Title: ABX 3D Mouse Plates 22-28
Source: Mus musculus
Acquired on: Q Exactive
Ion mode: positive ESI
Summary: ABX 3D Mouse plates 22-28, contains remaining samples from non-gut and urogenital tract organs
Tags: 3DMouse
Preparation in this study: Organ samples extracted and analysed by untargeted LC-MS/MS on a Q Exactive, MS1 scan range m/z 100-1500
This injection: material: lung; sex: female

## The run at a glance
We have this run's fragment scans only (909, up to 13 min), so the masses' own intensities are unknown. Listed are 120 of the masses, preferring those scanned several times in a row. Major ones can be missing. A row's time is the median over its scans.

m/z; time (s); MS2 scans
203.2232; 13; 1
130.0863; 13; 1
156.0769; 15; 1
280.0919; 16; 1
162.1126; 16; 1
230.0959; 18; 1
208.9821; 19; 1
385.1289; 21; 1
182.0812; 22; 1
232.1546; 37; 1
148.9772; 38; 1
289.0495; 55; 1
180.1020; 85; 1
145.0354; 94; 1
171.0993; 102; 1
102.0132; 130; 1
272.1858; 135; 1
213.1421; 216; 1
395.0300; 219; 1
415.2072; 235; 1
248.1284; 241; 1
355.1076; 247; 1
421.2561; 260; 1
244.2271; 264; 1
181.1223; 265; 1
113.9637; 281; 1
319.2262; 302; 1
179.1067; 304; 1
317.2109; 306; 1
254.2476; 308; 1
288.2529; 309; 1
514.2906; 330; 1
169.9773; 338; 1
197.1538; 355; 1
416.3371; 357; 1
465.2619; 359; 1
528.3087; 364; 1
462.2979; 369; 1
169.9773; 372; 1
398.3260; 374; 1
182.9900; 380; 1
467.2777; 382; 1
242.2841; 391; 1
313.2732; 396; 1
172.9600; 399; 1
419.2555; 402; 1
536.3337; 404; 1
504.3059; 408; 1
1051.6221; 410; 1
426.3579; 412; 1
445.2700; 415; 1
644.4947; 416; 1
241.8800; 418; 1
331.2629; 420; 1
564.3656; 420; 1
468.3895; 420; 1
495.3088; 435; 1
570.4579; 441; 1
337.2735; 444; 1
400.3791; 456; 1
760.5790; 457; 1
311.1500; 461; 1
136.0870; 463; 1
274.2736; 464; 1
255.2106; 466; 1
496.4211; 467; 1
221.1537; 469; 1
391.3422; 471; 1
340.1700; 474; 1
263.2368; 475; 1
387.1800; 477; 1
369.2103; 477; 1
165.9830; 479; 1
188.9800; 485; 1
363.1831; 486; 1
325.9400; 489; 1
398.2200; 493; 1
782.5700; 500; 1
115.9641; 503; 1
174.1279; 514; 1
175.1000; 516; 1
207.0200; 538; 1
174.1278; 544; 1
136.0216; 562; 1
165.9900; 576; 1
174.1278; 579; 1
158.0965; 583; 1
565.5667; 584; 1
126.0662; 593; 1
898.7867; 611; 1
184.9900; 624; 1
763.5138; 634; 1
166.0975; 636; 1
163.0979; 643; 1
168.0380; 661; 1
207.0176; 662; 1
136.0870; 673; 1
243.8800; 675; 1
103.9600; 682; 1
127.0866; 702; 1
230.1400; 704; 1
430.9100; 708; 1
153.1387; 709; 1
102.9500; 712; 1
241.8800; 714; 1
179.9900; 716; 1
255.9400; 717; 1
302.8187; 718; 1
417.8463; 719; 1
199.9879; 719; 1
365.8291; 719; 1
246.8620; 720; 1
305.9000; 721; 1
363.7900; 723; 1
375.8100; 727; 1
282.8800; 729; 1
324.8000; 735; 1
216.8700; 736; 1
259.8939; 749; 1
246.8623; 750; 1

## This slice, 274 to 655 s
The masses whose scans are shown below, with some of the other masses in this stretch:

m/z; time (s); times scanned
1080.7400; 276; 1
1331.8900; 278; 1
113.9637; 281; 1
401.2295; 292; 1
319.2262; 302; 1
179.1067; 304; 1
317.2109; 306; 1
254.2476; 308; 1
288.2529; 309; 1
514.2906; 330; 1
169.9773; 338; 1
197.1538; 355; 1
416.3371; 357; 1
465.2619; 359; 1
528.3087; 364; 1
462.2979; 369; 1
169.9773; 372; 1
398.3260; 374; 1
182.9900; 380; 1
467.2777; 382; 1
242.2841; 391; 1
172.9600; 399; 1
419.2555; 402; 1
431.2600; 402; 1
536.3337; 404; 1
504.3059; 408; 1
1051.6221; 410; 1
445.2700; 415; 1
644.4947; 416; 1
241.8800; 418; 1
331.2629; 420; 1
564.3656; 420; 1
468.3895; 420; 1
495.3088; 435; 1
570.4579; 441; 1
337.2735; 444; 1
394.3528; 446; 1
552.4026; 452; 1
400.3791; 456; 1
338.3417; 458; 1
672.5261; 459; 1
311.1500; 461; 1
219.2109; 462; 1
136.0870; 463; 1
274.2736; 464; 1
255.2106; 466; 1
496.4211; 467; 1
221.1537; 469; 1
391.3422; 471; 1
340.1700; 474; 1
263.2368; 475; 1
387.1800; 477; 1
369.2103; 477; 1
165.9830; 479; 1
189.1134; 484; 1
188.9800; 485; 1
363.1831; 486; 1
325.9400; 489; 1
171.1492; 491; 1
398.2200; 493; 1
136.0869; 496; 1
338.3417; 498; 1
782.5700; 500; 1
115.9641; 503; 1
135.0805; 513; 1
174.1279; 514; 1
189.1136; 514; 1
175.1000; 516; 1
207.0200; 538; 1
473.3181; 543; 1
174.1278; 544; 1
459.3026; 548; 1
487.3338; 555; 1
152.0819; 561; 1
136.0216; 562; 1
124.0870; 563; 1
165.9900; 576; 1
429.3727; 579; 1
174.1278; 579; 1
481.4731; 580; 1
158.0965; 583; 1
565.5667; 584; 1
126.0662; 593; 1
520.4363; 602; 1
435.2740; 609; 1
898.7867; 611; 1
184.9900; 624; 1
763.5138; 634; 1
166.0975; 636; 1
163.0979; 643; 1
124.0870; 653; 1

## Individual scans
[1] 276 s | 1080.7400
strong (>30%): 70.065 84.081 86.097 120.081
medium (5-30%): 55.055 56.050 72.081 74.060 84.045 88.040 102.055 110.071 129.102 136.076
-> Fragments with one fitting formula: 136.076 C8H10NO+, 129.102 C6H13N2O+, 120.081 C8H10N+, 110.071 C5H8N3+, 102.055 C4H8NO2+, 88.040 C3H6NO2+, 86.097 C5H12N+, 84.081 C5H10N+, 84.045 C4H6NO+, 74.060 C3H8NO+, 72.081 C4H10N+, 70.065 C4H8N+, 56.050 C3H6N+, 55.055 C4H7+.

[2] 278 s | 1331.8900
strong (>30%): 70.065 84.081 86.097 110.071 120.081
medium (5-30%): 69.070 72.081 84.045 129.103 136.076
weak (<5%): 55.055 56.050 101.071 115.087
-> Fragments with one fitting formula: 136.076 C8H10NO+, 129.103 C6H13N2O+, 120.081 C8H10N+, 110.071 C5H8N3+, 86.097 C5H12N+, 84.081 C5H10N+, 84.045 C4H6NO+, 72.081 C4H10N+, 70.065 C4H8N+, 69.070 C5H9+.

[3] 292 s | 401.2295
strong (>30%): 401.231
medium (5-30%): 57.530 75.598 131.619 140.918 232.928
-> Best ion formula, uncertain: C22H34NaO5+. This ion alone may not settle the call.

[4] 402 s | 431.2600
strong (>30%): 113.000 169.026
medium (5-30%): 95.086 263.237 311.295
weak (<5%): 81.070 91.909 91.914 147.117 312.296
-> Candidate ion formulas, none certain: C24H40NaO3S+, score 0.10. Fragments with one fitting formula: 95.086 C7H11+.

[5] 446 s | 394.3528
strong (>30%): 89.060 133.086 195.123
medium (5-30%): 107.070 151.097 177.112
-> C21H48NO5+; most likely C21H44O5 as [M+NH4]+. No structure assigned. Likely class: Organooxygen compounds.
Ranked candidates for C21H44O5 [M+NH4]+: 2-[2-[2-(2-tridecoxyethoxy)ethoxy]ethoxy]ethanol, CCCCCCCCCCCCCOCCOCCOCCOCCO, p=13%; 2-[2-[2-(2-tridecan-7-yloxyethoxy)ethoxy]ethoxy]ethanol, CCCCCCC(CCCCCC)OCCOCCOCCOCCO, p=6%; CCCCCCCCCCCC(C)OCCOCCOCCOCCO (in silico), p=4%; not listed, p=77%
Peak formulas, by exact mass: m/z 107.070 C4H11O3+; m/z 151.097 C6H15O4+; m/z 195.123 C8H19O5+

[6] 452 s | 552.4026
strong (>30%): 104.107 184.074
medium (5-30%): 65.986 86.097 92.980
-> Level 3: LPC 20:0 | C28H58NO7P | [M+H]+. The spectrum gives chain length, not branching or attachment site.
Peak formulas, by exact mass: m/z 86.097 C5H12N+; m/z 104.107 C5H14NO+; m/z 184.074 C5H15NO4P+

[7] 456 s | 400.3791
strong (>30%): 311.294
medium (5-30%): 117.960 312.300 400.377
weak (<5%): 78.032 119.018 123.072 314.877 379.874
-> Ion formula C24H50NO3+; adduct and structure open.
Ranked candidates for C24H50NO3 [M]+: 2-hydroxyethyl-dimethyl-(2-octadecanoyloxyethyl)azanium, CCCCCCCCCCCCCCCCCC(=O)OCC[N+](C)(C)CCO, p=40%; not listed, p=60%
Peak formulas, by exact mass: m/z 311.294 C20H39O2+ loss of C4H11NO; m/z 400.377 C24H50NO3+ precursor

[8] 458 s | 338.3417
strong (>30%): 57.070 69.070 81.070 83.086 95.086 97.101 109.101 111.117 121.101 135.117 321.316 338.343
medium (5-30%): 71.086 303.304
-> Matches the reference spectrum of FA 22:1 amide: C22H43NO, ion [M+H]+. The chain is known only by its carbons and double bonds. Belongs to fatty acid amide.
Peak formulas, by exact mass: m/z 57.070 C4H9+; m/z 69.070 C5H9+; m/z 71.086 C5H11+; m/z 81.070 C6H9+; m/z 83.086 C6H11+; m/z 95.086 C7H11+; m/z 97.101 C7H13+; m/z 109.101 C8H13+; m/z 111.117 C8H15+; m/z 121.101 C9H13+; m/z 135.117 C10H15+; m/z 303.304 C22H39+ loss of H2O + NH3; m/z 321.316 C22H41O+ loss of NH3; m/z 338.343 C22H44NO+ precursor

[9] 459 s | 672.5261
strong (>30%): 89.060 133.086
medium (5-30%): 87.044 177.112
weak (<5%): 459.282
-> C34H74NO11+; most likely C34H70O11 as [M+NH4]+. No structure assigned. Likely class: Organooxygen compounds.
Ranked candidates for C34H70O11 [M+NH4]+: CCCCCCCCCCCCCCOCCOCCOCCOCCOCCOCCOCCOCCOCCOCCO, p=28%; CCCCCCCCCCCCC(C)OCCOCCOCCOCCOCCOCCOCCOCCOCCOCCO (in silico), p=5%; not listed, p=67%
Peak formulas, by exact mass: m/z 87.044 C4H7O2+; m/z 89.060 C4H9O2+; m/z 133.086 C6H13O3+; m/z 177.112 C8H17O4+; m/z 459.282 C20H43O11+

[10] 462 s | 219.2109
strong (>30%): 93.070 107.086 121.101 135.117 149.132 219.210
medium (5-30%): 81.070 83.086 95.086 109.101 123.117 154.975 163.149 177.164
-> Ion formula C16H27+; adduct and structure open.
Peak formulas, by exact mass: m/z 81.070 C6H9+; m/z 83.086 C6H11+; m/z 93.070 C7H9+; m/z 95.086 C7H11+; m/z 107.086 C8H11+; m/z 109.101 C8H13+; m/z 121.101 C9H13+ loss of C7H14; m/z 123.117 C9H15+ loss of C7H12; m/z 135.117 C10H15+ loss of C6H12; m/z 149.132 C11H17+ loss of C5H10; m/z 163.149 C12H19+ loss of C4H8; m/z 177.164 C13H21+ loss of C3H6; m/z 219.210 C16H27+ precursor

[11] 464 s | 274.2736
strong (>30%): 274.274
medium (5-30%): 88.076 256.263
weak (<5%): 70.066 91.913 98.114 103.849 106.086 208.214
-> Ion formula C16H36NO2+; adduct and structure open.
Peak formulas, by exact mass: m/z 70.066 C4H8N+; m/z 88.076 C4H10NO+; m/z 106.086 C4H12NO2+; m/z 274.274 C16H36NO2+ precursor

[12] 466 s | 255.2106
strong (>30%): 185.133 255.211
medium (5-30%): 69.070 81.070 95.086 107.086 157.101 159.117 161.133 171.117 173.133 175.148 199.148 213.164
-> Ion formula C19H27+; adduct and structure open.
Peak formulas, by exact mass: m/z 69.070 C5H9+; m/z 81.070 C6H9+; m/z 95.086 C7H11+; m/z 107.086 C8H11+; m/z 157.101 C12H13+ loss of C7H14; m/z 159.117 C12H15+ loss of C7H12; m/z 161.133 C12H17+ loss of C7H10; m/z 171.117 C13H15+ loss of C6H12; m/z 173.133 C13H17+ loss of C6H10; m/z 175.148 C13H19+ loss of C6H8; m/z 185.133 C14H17+ loss of C5H10; m/z 199.148 C15H19+ loss of C4H8; m/z 213.164 C16H21+ loss of C3H6; m/z 255.211 C19H27+ precursor

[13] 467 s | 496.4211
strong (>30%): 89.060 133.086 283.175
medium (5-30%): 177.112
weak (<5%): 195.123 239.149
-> C26H58NO7+; most likely C26H54O7 as [M+NH4]+. No structure assigned. Likely class: Organooxygen compounds.
Peak formulas, by exact mass: m/z 283.175 C12H27O7+

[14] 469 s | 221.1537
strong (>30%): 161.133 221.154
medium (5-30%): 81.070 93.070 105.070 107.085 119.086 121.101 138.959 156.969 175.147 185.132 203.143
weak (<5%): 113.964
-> Ion formula C14H21O2+; adduct and structure open.
Peak formulas, by exact mass: m/z 81.070 C6H9+; m/z 93.070 C7H9+; m/z 105.070 C8H9+; m/z 107.085 C8H11+; m/z 119.086 C9H11+; m/z 121.101 C9H13+; m/z 161.133 C12H17+ loss of C2H4O2; m/z 175.147 C13H19+ loss of CH2O2; m/z 185.132 C14H17+ loss of 2 H2O; m/z 203.143 C14H19O+ loss of H2O; m/z 221.154 C14H21O2+ precursor

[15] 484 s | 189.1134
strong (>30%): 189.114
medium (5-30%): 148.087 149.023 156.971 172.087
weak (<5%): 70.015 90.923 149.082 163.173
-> Ion formula C10H13N4+; adduct and structure open.
Peak formulas, by exact mass: m/z 148.087 C8H10N3+ loss of C2H3N; m/z 149.082 C7H9N4+ loss of C3H4; m/z 172.087 C10H10N3+ loss of NH3; m/z 189.114 C10H13N4+ precursor

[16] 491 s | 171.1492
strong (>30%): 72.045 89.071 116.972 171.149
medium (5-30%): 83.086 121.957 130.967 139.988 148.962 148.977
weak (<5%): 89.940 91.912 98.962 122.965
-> C9H19N2O+; most likely C9H18N2O as [M+H]+. No structure assigned.
Ranked candidates for C9H18N2O [M+H]+: 3-Cyclohexyl-1,1-dimethylurea, CN(C)C(=O)NC1CCCCC1, p=34%; 1-Cyclohexyl-3-ethylurea, CCNC(=O)NC1CCCCC1, p=4%; not listed, p=62%
Peak formulas, by exact mass: m/z 72.045 C3H6NO+ loss of C6H13N; m/z 83.086 C6H11+ loss of C3H8N2O; m/z 89.071 C3H9N2O+ loss of C6H10; m/z 171.149 C9H19N2O+ precursor

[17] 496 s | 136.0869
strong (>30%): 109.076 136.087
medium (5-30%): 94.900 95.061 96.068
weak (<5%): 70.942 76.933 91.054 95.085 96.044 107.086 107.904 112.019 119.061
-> Ion formula C7H10N3+; adduct and structure open.
Peak formulas, by exact mass: m/z 95.061 C5H7N2+ loss of C2H3N; m/z 109.076 C6H9N2+ loss of HCN; m/z 119.061 C7H7N2+ loss of NH3; m/z 136.087 C7H10N3+ precursor

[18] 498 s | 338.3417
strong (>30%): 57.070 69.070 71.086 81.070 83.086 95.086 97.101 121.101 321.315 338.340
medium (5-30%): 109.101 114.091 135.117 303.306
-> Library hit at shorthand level: FA 22:1 amide | C22H43NO | [M+H]+. Class: fatty acid amide.
Peak formulas, by exact mass: m/z 57.070 C4H9+; m/z 69.070 C5H9+; m/z 71.086 C5H11+; m/z 81.070 C6H9+; m/z 83.086 C6H11+; m/z 95.086 C7H11+; m/z 97.101 C7H13+; m/z 109.101 C8H13+; m/z 114.091 C6H12NO+; m/z 121.101 C9H13+; m/z 135.117 C10H15+; m/z 303.306 C22H39+ loss of H2O + NH3; m/z 321.315 C22H41O+ loss of NH3; m/z 338.340 C22H44NO+ precursor

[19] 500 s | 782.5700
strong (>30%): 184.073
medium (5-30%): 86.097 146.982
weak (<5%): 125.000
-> Ion formula C42H82NNaO8P+; adduct and structure open. Likely class: Glycerophospholipids.
Peak formulas, by exact mass: m/z 86.097 C5H12N+; m/z 146.982 C2H5NaO4P+

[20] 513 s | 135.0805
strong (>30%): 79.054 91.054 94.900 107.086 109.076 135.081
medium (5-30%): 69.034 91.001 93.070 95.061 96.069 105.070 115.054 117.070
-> Ion formula C9H11O+; adduct and structure open.
Peak formulas, by exact mass: m/z 69.034 C4H5O+ loss of C5H6; m/z 79.054 C6H7+ loss of C3H4O; m/z 91.054 C7H7+ loss of C2H4O; m/z 93.070 C7H9+ loss of C2H2O; m/z 105.070 C8H9+ loss of CH2O; m/z 107.086 C8H11+ loss of CO; m/z 117.070 C9H9+ loss of H2O; m/z 135.081 C9H11O+ precursor

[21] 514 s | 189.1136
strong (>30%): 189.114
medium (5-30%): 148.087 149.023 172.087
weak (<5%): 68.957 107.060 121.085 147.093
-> Ion formula C10H13N4+; adduct and structure open.
Peak formulas, by exact mass: m/z 107.060 C6H7N2+ loss of C4H6N2; m/z 147.093 C9H11N2+ loss of CH2N2; m/z 148.087 C8H10N3+ loss of C2H3N; m/z 172.087 C10H10N3+ loss of NH3; m/z 189.114 C10H13N4+ precursor

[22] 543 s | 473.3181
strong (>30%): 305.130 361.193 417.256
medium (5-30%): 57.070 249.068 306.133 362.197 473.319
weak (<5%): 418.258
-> C29H46O3P+; most likely C29H45O3P as [M+H]+. No structure assigned. Likely class: Benzene and substituted derivatives.
Ranked candidates for C29H45O3P [M+H]+: CC(C)(C)c1ccc(OP(C)(=O)Oc2ccc(C(C)(C)C)cc2C(C)(C)C)c(C(C)(C)C)c1, p=25%; bis(2,4-ditert-butylphenyl) methyl phosphite, COP(Oc1ccc(C(C)(C)C)cc1C(C)(C)C)Oc1ccc(C(C)(C)C)cc1C(C)(C)C, p=14%; Cc1cc(C(C)(C)C)c(OP(O)Oc2ccc(C(C)(C)C)cc2C(C)(C)C)c(C(C)(C)C)c1, p=11%; not listed, p=50%
Peak formulas, by exact mass: m/z 57.070 C4H9+; m/z 249.068 C13H14O3P+; m/z 305.130 C17H22O3P+; m/z 361.193 C21H30O3P+; m/z 417.256 C25H38O3P+ loss of C4H8; m/z 473.319 C29H46O3P+ precursor

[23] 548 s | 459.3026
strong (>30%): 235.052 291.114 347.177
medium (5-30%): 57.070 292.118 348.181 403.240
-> C28H44O3P+; most likely C28H43O3P as [M+H]+. No structure assigned. Likely class: Benzene and substituted derivatives.
Ranked candidates for C28H43O3P [M+H]+: bis(2,4-ditert-butylphenyl) hydrogen phosphite, CC(C)(C)c1ccc(OP(O)Oc2ccc(C(C)(C)C)cc2C(C)(C)C)c(C(C)(C)C)c1, p=49%; bis(3,5-ditert-butylphenyl) hydrogen phosphite, CC(C)(C)c1cc(OP(O)Oc2cc(C(C)(C)C)cc(C(C)(C)C)c2)cc(C(C)(C)C)c1, p=3%; bis(3,4-ditert-butylphenyl) hydrogen phosphite, CC(C)(C)c1ccc(OP(O)Oc2ccc(C(C)(C)C)c(C(C)(C)C)c2)cc1C(C)(C)C, p=3%; not listed, p=45%
Peak formulas, by exact mass: m/z 57.070 C4H9+; m/z 235.052 C12H12O3P+; m/z 291.114 C16H20O3P+; m/z 347.177 C20H28O3P+; m/z 403.240 C24H36O3P+ loss of C4H8

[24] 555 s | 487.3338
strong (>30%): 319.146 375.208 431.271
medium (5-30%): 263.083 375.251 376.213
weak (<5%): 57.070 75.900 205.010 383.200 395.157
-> C30H48O3P+; most likely C30H47O3P as [M+H]+. No structure assigned. Likely class: Benzene and substituted derivatives.
Ranked candidates for C30H47O3P [M+H]+: CCP(=O)(Oc1ccc(C(C)(C)C)cc1C(C)(C)C)Oc1ccc(C(C)(C)C)cc1C(C)(C)C (in silico), p=8%; bis(2,4-ditert-butyl-6-methylphenyl) hydrogen phosphite, Cc1cc(C(C)(C)C)cc(C(C)(C)C)c1OP(O)Oc1c(C)cc(C(C)(C)C)cc1C(C)(C)C, p=6%; bis(2,4-ditert-butylphenyl) ethyl phosphite, CCOP(Oc1ccc(C(C)(C)C)cc1C(C)(C)C)Oc1ccc(C(C)(C)C)cc1C(C)(C)C, p=4%; bis(2,6-ditert-butyl-4-methylphenyl) hydrogen phosphite, Cc1cc(C(C)(C)C)c(OP(O)Oc2c(C(C)(C)C)cc(C)cc2C(C)(C)C)c(C(C)(C)C)c1, p=4%; not listed, p=78%
Peak formulas, by exact mass: m/z 57.070 C4H9+; m/z 263.083 C14H16O3P+; m/z 319.146 C18H24O3P+; m/z 375.208 C22H32O3P+; m/z 431.271 C26H40O3P+ loss of C4H8

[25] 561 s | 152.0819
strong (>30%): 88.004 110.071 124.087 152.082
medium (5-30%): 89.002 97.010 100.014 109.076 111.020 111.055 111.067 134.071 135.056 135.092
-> Ion formula C7H10N3O+; adduct and structure open.
Peak formulas, by exact mass: m/z 109.076 C6H9N2+ loss of HNCO; m/z 110.071 C5H8N3+ loss of C2H2O; m/z 111.055 C5H7N2O+ loss of C2H3N; m/z 124.087 C6H10N3+ loss of CO; m/z 134.071 C7H8N3+ loss of H2O; m/z 135.056 C7H7N2O+ loss of NH3; m/z 152.082 C7H10N3O+ precursor

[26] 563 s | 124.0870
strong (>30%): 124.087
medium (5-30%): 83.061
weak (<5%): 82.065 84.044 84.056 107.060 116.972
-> Ion formula C6H10N3+; adduct and structure open. Likely class: Diazines.
Peak formulas, by exact mass: m/z 82.065 C5H8N+ loss of CH2N2; m/z 83.061 C4H7N2+ loss of C2H3N; m/z 84.056 C3H6N3+ loss of C3H4; m/z 107.060 C6H7N2+ loss of NH3; m/z 124.087 C6H10N3+ precursor

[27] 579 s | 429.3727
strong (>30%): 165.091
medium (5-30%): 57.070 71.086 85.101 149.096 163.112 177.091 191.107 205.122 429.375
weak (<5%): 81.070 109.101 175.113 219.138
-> Ion formula C29H49O2+; adduct and structure open. Likely class: Prenol lipids.
Peak formulas, by exact mass: m/z 57.070 C4H9+; m/z 71.086 C5H11+; m/z 81.070 C6H9+; m/z 85.101 C6H13+; m/z 149.096 C10H13O+; m/z 163.112 C11H15O+; m/z 165.091 C10H13O2+; m/z 177.091 C11H13O2+; m/z 191.107 C12H15O2+; m/z 205.122 C13H17O2+; m/z 429.375 C29H49O2+ precursor

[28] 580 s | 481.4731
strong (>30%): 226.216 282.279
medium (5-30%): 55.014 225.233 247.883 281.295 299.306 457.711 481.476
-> C30H61N2O2+; most likely C30H60N2O2 as [M+H]+. No structure assigned.
Ranked candidates for C30H60N2O2 [M+H]+: CCCCCCCCCCCCCCCC(=O)NCCNC(=O)CCCCCCCCCCC (in silico), p=18%; not listed, p=82%
Peak formulas, by exact mass: m/z 225.233 C14H29N2+; m/z 226.216 C14H28NO+; m/z 281.295 C18H37N2+; m/z 282.279 C18H36NO+; m/z 299.306 C18H39N2O+; m/z 481.476 C30H61N2O2+ precursor

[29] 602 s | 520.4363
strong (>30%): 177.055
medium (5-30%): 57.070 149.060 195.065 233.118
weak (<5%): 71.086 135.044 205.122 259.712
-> C32H58NO4+; most likely C32H54O4 as [M+NH4]+. No structure assigned.
Peak formulas, by exact mass: m/z 57.070 C4H9+; m/z 71.086 C5H11+; m/z 149.060 C9H9O2+; m/z 177.055 C10H9O3+; m/z 195.065 C10H11O4+; m/z 233.118 C14H17O3+

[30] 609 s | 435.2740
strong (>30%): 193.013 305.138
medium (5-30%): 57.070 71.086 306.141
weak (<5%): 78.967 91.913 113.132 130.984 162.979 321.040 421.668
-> C25H39O6+; most likely C25H38O6 as [M+H]+. No structure assigned. Likely class: Benzene and substituted derivatives.
Ranked candidates for C25H38O6 [M+H]+: 2,5-bis(2-ethylhexoxycarbonyl)benzoic acid, CCCCC(CC)COC(=O)c1ccc(C(=O)OCC(CC)CCCC)c(C(=O)O)c1, p=10%; 2,4-Di-(2-ethylhexyl) trimellitate, CCCCC(CC)COC(=O)c1ccc(C(=O)O)c(C(=O)OCC(CC)CCCC)c1, p=6%; 3,4-bis(2-ethylhexoxycarbonyl)benzoic acid, CCCCC(CC)COC(=O)c1ccc(C(=O)O)cc1C(=O)OCC(CC)CCCC, p=6%; 2,5-bis(octoxycarbonyl)benzoic acid, CCCCCCCCOC(=O)c1ccc(C(=O)OCCCCCCCC)c(C(=O)O)c1, p=4%; not listed, p=74%
Peak formulas, by exact mass: m/z 57.070 C4H9+; m/z 71.086 C5H11+; m/z 113.132 C8H17+; m/z 193.013 C9H5O5+; m/z 305.138 C17H21O5+

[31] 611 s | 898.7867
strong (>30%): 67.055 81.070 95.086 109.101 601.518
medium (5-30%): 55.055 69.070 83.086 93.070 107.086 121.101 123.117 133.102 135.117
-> [M+NH4]+ of TG 54:5, C57H100O6 (rule-based lipid annotation). Sum composition; the individual chains are not resolved.
Peak formulas, by exact mass: m/z 55.055 C4H7+; m/z 67.055 C5H7+; m/z 69.070 C5H9+; m/z 81.070 C6H9+; m/z 83.086 C6H11+; m/z 93.070 C7H9+; m/z 95.086 C7H11+; m/z 107.086 C8H11+; m/z 109.101 C8H13+; m/z 121.101 C9H13+; m/z 123.117 C9H15+; m/z 133.102 C10H13+; m/z 135.117 C10H15+; m/z 601.518 C39H69O4+

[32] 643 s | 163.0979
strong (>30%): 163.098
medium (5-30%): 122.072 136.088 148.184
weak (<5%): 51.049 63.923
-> Ion formula C8H11N4+; adduct and structure open.
Peak formulas, by exact mass: m/z 122.072 C6H8N3+ loss of C2H3N; m/z 136.088 C7H10N3+ loss of HCN; m/z 163.098 C8H11N4+ precursor

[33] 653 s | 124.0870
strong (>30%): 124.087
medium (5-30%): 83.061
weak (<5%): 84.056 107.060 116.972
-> Ion formula C6H10N3+; adduct and structure open. Likely class: Diazines.
Peak formulas, by exact mass: m/z 83.061 C4H7N2+ loss of C2H3N; m/z 84.056 C3H6N3+ loss of C3H4; m/z 107.060 C6H7N2+ loss of NH3; m/z 124.087 C6H10N3+ precursor

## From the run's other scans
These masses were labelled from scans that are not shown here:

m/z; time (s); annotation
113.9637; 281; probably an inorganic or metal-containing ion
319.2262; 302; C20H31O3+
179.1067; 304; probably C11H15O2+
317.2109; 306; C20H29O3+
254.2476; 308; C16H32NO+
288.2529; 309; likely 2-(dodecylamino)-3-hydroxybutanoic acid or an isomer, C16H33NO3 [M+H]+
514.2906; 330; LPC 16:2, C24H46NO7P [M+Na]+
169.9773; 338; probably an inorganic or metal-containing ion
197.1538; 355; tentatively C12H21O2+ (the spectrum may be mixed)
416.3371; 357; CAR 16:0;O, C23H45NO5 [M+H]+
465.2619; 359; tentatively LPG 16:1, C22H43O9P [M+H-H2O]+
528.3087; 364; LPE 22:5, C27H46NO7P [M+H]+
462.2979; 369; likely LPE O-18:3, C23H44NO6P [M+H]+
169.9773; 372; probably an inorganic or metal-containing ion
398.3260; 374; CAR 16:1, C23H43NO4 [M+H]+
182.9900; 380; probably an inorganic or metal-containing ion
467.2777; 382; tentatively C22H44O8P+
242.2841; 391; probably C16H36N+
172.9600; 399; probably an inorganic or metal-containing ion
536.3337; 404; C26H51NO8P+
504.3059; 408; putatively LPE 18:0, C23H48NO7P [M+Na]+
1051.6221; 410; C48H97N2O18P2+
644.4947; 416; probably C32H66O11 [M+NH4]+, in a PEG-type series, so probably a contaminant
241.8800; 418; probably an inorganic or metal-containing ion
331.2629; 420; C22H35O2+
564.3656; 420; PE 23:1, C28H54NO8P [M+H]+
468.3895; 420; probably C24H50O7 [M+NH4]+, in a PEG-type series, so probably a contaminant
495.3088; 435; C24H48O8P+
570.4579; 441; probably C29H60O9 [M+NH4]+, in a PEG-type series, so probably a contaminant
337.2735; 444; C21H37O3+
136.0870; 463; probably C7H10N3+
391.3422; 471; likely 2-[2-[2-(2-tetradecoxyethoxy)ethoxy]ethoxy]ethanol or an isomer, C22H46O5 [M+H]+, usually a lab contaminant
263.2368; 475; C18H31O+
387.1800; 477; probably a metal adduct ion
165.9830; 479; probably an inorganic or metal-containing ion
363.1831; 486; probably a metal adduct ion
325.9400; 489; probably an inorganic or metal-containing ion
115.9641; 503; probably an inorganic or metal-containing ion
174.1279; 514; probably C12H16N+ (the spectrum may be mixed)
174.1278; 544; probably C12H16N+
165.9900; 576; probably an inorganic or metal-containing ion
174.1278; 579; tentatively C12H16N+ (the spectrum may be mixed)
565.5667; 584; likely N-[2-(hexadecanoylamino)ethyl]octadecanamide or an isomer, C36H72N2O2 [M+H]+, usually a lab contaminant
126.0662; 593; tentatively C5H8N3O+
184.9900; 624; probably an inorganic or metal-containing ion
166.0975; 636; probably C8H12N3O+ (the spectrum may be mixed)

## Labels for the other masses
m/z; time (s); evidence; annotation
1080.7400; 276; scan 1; no label
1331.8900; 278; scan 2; no label
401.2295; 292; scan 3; tentatively C22H34NaO5+
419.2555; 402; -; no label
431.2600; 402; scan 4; no label
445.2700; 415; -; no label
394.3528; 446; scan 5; probably C21H44O5 [M+NH4]+, in a PEG-type series, so probably a contaminant
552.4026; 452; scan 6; LPC 20:0, C28H58NO7P [M+H]+
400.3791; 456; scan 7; C24H50NO3+
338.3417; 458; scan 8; putatively FA 22:1 amide, C22H43NO [M+H]+, usually a lab contaminant
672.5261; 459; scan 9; probably C34H70O11 [M+NH4]+, in a PEG-type series, so probably a contaminant
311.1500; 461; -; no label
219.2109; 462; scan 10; C16H27+
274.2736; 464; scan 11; C16H36NO2+
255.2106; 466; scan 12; C19H27+
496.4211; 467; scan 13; probably C26H54O7 [M+NH4]+, in a PEG-type series, so probably a contaminant
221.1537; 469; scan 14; C14H21O2+
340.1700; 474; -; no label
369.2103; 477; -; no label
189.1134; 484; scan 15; C10H13N4+
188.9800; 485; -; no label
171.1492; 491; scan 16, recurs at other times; probably C9H18N2O [M+H]+ (perhaps background, or a peak's tail)
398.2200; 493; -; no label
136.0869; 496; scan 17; C7H10N3+
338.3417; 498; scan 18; putatively FA 22:1 amide, C22H43NO [M+H]+, usually a lab contaminant
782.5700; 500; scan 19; C42H82NNaO8P+
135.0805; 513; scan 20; C9H11O+
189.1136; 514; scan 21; C10H13N4+
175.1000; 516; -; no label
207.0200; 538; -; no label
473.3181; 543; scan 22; probably C29H45O3P [M+H]+
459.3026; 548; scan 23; probably C28H43O3P [M+H]+
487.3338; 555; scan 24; probably C30H47O3P [M+H]+
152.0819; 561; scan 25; C7H10N3O+
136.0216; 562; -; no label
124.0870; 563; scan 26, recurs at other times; C6H10N3+ (perhaps background, or a peak's tail)
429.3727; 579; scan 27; C29H49O2+
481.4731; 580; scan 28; probably C30H60N2O2 [M+H]+
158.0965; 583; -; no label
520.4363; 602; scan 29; probably C32H54O4 [M+NH4]+
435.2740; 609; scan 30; probably C25H38O6 [M+H]+
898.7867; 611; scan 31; TG 54:5, C57H100O6 [M+NH4]+
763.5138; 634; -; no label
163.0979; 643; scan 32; C8H11N4+
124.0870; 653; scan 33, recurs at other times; C6H10N3+ (perhaps background, or a peak's tail)